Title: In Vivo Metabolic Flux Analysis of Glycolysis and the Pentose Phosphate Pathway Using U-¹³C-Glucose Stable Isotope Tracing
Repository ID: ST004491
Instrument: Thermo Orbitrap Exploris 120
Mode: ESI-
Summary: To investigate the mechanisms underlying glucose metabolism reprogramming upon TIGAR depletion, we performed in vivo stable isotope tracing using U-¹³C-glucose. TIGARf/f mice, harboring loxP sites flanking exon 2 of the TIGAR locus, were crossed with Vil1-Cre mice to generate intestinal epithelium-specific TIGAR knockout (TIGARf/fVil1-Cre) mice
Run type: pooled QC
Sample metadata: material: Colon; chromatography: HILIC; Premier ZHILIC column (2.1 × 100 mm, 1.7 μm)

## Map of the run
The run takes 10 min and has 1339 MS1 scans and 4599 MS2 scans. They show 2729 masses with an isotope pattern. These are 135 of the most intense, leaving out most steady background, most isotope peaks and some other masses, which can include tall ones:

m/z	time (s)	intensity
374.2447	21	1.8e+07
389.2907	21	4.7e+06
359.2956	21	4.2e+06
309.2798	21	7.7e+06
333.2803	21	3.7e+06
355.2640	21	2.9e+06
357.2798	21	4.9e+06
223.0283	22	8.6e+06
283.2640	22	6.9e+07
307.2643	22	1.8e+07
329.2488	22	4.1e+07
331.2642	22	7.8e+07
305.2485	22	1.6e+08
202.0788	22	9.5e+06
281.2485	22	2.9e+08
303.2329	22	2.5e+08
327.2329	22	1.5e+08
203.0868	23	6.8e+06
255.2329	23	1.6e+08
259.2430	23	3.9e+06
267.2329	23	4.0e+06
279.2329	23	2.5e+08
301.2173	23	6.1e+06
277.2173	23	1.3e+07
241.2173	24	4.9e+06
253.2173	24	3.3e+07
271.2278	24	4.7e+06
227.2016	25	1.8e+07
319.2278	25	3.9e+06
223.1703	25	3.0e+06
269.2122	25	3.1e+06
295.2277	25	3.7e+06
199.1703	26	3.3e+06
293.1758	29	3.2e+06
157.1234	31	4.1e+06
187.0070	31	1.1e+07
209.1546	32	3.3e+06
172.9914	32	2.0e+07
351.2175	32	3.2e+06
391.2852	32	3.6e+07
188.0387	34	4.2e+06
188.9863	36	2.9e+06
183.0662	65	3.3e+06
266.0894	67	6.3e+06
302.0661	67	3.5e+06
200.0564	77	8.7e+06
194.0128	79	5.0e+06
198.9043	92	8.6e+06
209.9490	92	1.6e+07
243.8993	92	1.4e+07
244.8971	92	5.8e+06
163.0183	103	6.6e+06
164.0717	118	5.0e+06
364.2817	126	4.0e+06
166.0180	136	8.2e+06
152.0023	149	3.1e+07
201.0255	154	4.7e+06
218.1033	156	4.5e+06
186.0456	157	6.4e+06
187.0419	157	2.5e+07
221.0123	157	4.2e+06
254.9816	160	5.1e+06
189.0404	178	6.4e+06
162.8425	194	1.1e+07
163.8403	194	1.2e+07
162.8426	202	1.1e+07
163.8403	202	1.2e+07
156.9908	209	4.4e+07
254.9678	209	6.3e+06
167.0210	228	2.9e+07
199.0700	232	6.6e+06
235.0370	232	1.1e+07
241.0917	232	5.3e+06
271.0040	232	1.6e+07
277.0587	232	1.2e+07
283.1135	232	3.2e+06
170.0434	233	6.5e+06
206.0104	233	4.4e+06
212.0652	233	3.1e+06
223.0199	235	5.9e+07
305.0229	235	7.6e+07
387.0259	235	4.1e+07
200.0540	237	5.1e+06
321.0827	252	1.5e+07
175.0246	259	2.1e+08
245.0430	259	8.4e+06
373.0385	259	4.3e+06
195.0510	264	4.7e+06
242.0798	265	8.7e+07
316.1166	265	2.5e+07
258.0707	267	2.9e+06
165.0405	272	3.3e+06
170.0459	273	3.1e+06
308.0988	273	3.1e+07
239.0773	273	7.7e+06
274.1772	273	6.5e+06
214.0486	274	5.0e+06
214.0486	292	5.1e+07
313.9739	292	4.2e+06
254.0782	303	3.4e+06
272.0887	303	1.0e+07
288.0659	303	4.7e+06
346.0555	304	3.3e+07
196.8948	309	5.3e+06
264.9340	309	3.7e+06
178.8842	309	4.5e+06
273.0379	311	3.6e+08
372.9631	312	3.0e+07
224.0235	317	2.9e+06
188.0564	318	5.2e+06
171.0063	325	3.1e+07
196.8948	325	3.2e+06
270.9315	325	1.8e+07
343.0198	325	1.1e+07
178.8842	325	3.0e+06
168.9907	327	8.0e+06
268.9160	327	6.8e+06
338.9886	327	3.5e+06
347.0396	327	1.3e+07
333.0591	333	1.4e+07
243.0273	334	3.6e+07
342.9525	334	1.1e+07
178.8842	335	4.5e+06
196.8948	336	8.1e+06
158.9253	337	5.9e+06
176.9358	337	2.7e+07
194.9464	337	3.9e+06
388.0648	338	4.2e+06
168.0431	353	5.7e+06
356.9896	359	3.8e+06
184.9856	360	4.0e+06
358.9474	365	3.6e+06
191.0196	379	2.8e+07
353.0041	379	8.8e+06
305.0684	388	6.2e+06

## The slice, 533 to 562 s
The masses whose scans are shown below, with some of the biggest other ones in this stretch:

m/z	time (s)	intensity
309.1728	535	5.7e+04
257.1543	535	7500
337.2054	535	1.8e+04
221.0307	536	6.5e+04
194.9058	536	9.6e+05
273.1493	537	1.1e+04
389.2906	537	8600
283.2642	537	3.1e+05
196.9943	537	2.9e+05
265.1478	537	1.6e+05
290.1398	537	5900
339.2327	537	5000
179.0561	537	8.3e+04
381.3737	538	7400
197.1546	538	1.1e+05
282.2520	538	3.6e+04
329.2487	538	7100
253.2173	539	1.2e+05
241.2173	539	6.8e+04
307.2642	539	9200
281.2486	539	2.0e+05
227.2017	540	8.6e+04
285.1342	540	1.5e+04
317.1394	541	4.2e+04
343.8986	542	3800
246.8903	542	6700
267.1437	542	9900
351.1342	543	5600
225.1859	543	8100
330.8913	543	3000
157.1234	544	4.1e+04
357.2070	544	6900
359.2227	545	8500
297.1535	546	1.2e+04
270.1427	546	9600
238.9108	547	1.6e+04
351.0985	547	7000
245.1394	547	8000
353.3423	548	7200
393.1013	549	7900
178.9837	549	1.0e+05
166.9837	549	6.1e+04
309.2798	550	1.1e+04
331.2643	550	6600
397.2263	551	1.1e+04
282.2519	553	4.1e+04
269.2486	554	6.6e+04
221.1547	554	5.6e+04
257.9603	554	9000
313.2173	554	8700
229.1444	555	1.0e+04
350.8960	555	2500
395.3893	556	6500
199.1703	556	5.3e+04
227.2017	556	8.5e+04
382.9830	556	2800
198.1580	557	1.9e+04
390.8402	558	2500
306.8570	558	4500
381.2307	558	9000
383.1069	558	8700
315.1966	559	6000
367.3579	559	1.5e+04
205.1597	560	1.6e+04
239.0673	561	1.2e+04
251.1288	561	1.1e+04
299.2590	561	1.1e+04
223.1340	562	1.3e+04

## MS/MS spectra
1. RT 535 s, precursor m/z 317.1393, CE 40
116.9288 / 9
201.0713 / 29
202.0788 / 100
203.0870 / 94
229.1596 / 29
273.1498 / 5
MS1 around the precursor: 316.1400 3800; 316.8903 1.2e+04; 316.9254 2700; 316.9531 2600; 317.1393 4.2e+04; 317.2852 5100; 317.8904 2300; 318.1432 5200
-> Likely formula C18H22O5 ([M-H]-, ion C18H21O5-). (p = 0.85).
Peak assignments:
  m/z 273.1498 C17H21O3- loss of CO2
  m/z 229.1596 C16H21O- loss of C2O4

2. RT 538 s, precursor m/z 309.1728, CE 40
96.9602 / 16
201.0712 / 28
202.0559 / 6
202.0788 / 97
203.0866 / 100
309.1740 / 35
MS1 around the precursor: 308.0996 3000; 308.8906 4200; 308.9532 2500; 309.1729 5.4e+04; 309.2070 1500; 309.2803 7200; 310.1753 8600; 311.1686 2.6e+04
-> Formula candidates: C18H21N4O- 0.22.

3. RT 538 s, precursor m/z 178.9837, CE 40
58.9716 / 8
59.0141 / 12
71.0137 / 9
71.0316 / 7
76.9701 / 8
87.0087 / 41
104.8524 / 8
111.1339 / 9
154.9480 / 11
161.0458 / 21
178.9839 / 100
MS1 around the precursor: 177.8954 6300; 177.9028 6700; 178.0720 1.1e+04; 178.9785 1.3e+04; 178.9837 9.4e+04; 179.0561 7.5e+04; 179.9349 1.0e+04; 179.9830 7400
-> Unassigned. The spectrum may be mixed.

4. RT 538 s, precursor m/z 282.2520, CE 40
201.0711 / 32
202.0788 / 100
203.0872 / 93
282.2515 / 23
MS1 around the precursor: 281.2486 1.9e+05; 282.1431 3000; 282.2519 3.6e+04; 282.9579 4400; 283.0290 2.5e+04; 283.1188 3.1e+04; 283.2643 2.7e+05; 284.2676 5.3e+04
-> The ion is C18H33O2-. The selected precursor is its M+1 isotope peak.

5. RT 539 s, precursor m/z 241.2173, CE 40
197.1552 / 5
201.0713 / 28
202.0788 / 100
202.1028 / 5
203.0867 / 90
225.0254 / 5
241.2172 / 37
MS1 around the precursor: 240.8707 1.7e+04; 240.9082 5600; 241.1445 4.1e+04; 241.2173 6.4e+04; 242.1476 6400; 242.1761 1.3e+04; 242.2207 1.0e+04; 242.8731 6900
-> The ion is C15H29O2-. Much of the strong signal is not assigned to this ion. The spectrum may be mixed.

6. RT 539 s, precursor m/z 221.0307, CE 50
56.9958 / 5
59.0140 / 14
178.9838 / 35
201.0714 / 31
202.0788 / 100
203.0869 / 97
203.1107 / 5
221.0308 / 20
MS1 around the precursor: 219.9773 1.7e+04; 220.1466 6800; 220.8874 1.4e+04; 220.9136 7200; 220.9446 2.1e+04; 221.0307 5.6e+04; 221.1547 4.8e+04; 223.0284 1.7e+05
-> Losses from the precursor: C3H6 to 178.9838. Low-mass fragments fit 59.0140 C2H3O2-. The spectrum may be mixed.

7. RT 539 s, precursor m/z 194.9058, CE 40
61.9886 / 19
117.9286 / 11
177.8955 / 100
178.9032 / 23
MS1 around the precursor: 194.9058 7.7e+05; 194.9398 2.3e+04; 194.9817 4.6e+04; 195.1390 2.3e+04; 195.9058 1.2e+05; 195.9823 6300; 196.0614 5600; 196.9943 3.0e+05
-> Likely inorganic or metal-containing ion. (p = 0.80)

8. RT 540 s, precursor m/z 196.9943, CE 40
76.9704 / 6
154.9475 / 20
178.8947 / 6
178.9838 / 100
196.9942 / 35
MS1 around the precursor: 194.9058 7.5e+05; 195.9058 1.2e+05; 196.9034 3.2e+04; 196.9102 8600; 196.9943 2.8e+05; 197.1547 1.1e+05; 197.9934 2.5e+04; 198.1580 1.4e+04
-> Likely inorganic or metal-containing ion. (p = 0.80)

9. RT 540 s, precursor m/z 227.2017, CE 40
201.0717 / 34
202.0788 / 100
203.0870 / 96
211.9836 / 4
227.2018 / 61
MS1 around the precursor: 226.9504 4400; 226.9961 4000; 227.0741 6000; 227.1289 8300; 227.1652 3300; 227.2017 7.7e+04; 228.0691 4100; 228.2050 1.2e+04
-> The ion is C14H27O2-. Much of the strong signal is not assigned to this ion.

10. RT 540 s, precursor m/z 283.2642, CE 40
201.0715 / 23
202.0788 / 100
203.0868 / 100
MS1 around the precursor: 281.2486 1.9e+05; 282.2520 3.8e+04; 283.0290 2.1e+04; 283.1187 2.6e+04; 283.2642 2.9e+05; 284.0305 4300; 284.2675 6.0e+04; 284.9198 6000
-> The ion is C18H35O2-. Much of the strong signal is not assigned to this ion.

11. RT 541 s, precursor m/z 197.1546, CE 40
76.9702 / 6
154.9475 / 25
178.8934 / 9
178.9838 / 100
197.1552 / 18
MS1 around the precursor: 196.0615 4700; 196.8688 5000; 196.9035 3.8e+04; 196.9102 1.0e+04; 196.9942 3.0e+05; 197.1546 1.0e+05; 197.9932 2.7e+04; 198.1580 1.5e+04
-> Ion formula probably C12H21O2-. Much of the strong signal is not assigned to this ion. The spectrum may be mixed.

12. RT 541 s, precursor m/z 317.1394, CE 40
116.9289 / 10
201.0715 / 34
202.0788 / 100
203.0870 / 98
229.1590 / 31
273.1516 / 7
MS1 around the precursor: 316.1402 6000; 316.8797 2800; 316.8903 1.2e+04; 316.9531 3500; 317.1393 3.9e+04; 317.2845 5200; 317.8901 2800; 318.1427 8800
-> Likely formula C18H22O5 ([M-H]-, ion C18H21O5-). (p = 0.85).
Peak assignments:
  m/z 229.1590 C16H21O- loss of C2O4

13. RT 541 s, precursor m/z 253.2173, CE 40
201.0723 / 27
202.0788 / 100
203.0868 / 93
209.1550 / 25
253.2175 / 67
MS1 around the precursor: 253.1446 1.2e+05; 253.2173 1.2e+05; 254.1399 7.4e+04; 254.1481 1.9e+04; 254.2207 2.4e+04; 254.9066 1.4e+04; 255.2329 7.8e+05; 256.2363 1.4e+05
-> Likely formula C16H30O2 ([M-H]-, ion C16H29O2-). Much of the strong signal is not assigned to this ion. The spectrum may be mixed.

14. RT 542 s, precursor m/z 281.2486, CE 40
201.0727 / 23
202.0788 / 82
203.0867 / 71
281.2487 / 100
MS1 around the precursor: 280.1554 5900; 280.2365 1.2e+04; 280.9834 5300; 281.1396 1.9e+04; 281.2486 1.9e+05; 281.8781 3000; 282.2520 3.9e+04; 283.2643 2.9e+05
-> The ion is C18H33O2-. Much of the strong signal is not assigned to this ion.

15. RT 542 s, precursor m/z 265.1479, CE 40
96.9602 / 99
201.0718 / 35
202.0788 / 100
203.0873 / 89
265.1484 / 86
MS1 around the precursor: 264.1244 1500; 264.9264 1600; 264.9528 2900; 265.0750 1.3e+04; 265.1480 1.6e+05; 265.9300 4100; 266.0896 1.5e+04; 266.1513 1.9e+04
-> The ion is C12H25O4S-. Much of the strong signal is not assigned to this ion.

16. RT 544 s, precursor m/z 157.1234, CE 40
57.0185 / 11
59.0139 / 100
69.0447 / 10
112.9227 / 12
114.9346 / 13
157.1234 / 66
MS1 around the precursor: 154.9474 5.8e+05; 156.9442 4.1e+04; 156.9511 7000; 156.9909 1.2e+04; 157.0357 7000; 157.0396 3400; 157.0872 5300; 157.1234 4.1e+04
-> Likely formula C9H18O2 ([M-H]-, ion C9H17O2-). (p = 0.97).
Structure candidates for C9H18O2 [M-H]-, most likely first:
  Heptyl acetate, CCCCCCCOC(C)=O, p=14%
  3,5,5-trimethyl-hexanoic acid, CC(CC(=O)O)CC(C)(C)C, p=7%
  other, p=79%
Peak assignments:
  m/z 157.1234 C9H17O2- (precursor)
  m/z 59.0139 C2H3O2- loss of C7H14

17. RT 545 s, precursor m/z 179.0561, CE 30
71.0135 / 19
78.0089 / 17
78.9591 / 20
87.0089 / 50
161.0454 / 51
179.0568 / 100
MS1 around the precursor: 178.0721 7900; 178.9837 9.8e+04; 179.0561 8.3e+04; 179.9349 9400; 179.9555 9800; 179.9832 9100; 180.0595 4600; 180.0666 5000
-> The ion is C6H11O6-. (p = 1.00).
Peak assignments:
  m/z 179.0568 C6H11O6- (precursor)
  m/z 161.0454 C6H9O5- loss of H2O
  m/z 87.0089 C3H3O3- loss of C3H8O3
  m/z 71.0135 C3H3O2- loss of C3H8O4

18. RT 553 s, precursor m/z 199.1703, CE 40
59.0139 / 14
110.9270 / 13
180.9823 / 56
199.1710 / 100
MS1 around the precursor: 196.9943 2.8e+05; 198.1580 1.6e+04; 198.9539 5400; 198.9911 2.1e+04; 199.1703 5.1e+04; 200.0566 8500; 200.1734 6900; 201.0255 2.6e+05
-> Likely formula C12H24O2 ([M-H]-, ion C12H23O2-). The spectrum may be mixed.

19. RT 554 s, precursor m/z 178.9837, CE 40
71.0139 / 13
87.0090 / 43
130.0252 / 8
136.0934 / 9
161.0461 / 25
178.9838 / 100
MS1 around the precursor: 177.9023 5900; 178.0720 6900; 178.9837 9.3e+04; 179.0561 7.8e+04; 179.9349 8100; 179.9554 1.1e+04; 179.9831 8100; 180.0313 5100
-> No confident match or formula. The spectrum may be mixed.

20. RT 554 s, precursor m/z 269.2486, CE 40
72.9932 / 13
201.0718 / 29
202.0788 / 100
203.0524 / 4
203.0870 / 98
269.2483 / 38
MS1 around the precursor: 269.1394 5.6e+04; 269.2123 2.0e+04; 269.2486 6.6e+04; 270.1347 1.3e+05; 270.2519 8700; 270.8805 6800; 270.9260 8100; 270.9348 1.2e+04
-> Ion formula probably C17H33O2-. Much of the strong signal is not assigned to this ion. The spectrum may be mixed.

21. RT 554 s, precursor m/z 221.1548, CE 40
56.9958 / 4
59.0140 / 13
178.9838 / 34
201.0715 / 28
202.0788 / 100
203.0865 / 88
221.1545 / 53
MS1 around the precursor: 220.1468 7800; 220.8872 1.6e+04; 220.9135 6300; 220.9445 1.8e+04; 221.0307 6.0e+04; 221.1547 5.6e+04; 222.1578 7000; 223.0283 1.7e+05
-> Ion formula probably C14H21O2-. Much of the strong signal is not assigned to this ion. The spectrum may be mixed.

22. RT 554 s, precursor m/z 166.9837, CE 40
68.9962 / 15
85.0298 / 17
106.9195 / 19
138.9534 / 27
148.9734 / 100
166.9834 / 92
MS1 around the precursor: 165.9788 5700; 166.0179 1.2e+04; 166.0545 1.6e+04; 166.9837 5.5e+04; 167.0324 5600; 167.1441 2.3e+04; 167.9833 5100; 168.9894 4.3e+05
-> Likely inorganic or metal-containing ion. (p = 0.65)

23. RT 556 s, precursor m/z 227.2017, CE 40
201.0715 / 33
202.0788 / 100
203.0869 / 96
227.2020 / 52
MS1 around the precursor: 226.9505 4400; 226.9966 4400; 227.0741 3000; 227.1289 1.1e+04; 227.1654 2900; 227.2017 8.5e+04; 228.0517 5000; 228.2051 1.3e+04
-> The ion is C14H27O2-. Much of the strong signal is not assigned to this ion.

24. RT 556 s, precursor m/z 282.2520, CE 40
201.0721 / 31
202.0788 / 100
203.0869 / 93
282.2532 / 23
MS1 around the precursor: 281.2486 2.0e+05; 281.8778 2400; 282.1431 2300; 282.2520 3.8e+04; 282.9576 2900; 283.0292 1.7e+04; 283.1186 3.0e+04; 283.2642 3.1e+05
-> The ion is C18H33O2-. The selected precursor is its M+1 isotope peak.

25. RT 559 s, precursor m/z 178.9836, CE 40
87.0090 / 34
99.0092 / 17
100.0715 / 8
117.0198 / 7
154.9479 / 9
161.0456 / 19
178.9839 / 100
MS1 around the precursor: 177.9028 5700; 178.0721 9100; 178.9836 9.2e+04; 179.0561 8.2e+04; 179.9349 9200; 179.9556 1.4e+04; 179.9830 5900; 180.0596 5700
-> No annotation. The spectrum may be mixed.

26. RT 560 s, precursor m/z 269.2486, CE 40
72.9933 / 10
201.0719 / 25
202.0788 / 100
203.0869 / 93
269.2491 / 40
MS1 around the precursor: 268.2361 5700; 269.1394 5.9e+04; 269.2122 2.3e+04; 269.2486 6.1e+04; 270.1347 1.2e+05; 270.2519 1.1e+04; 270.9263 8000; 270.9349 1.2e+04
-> Ion formula probably C17H33O2-. Much of the strong signal is not assigned to this ion. The spectrum may be mixed.

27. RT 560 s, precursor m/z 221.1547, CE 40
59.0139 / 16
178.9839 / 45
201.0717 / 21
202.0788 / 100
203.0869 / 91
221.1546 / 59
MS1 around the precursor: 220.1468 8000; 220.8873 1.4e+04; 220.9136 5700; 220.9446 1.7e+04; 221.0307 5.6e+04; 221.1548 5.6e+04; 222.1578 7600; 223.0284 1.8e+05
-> Ion formula probably C14H21O2-. Much of the strong signal is not assigned to this ion. The spectrum may be mixed.

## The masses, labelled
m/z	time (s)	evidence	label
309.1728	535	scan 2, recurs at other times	not assigned (perhaps background, or a peak's tail)
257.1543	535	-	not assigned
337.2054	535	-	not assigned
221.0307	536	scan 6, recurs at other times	not assigned (perhaps background, or a peak's tail)
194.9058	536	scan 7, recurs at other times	probably an inorganic or metal-containing ion (perhaps background, or a peak's tail)
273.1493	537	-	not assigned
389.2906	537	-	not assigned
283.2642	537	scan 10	probably C18H35O2- (the spectrum may be mixed)
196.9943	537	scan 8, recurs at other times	probably an inorganic or metal-containing ion (perhaps background, or a peak's tail)
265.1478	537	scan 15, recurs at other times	probably C12H25O4S- (the spectrum may be mixed) (perhaps background, or a peak's tail)
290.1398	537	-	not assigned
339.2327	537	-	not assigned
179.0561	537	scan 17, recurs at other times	C6H11O6- (perhaps background, or a peak's tail)
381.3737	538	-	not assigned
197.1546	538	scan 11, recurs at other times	tentatively C12H21O2- (the spectrum may be mixed) (perhaps background, or a peak's tail)
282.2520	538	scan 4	perhaps an isotope peak of C18H33O2-
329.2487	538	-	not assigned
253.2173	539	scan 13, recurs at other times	probably C16H30O2 [M-H]- (the spectrum may be mixed) (perhaps background, or a peak's tail)
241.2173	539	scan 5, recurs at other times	probably C15H29O2- (the spectrum may be mixed) (perhaps background, or a peak's tail)
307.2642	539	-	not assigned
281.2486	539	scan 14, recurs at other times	probably C18H33O2- (the spectrum may be mixed) (perhaps background, or a peak's tail)
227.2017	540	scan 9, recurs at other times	probably C14H27O2- (the spectrum may be mixed) (perhaps background, or a peak's tail)
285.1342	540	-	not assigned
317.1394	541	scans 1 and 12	probably C18H22O5 [M-H]-
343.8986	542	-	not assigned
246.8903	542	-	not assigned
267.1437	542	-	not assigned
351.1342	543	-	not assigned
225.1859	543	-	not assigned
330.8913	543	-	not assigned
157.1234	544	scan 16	probably C9H18O2 [M-H]-
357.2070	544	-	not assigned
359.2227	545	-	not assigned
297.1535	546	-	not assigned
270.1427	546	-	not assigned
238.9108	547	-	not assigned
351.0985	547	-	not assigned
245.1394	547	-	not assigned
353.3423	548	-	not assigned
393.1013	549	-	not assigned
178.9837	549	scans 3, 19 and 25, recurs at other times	not assigned (perhaps background, or a peak's tail)
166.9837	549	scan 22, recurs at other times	probably an inorganic or metal-containing ion (perhaps background, or a peak's tail)
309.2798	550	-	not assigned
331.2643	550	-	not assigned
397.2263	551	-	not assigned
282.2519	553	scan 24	perhaps an isotope peak of C18H33O2-
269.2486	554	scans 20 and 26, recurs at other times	tentatively C17H33O2- (the spectrum may be mixed) (perhaps background, or a peak's tail)
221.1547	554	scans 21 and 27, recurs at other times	tentatively C14H21O2- (the spectrum may be mixed) (perhaps background, or a peak's tail)
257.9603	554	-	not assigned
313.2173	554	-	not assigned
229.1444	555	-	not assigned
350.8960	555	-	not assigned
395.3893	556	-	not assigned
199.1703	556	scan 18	probably C12H24O2 [M-H]- (the spectrum may be mixed)
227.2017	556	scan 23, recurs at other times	probably C14H27O2- (the spectrum may be mixed) (perhaps background, or a peak's tail)
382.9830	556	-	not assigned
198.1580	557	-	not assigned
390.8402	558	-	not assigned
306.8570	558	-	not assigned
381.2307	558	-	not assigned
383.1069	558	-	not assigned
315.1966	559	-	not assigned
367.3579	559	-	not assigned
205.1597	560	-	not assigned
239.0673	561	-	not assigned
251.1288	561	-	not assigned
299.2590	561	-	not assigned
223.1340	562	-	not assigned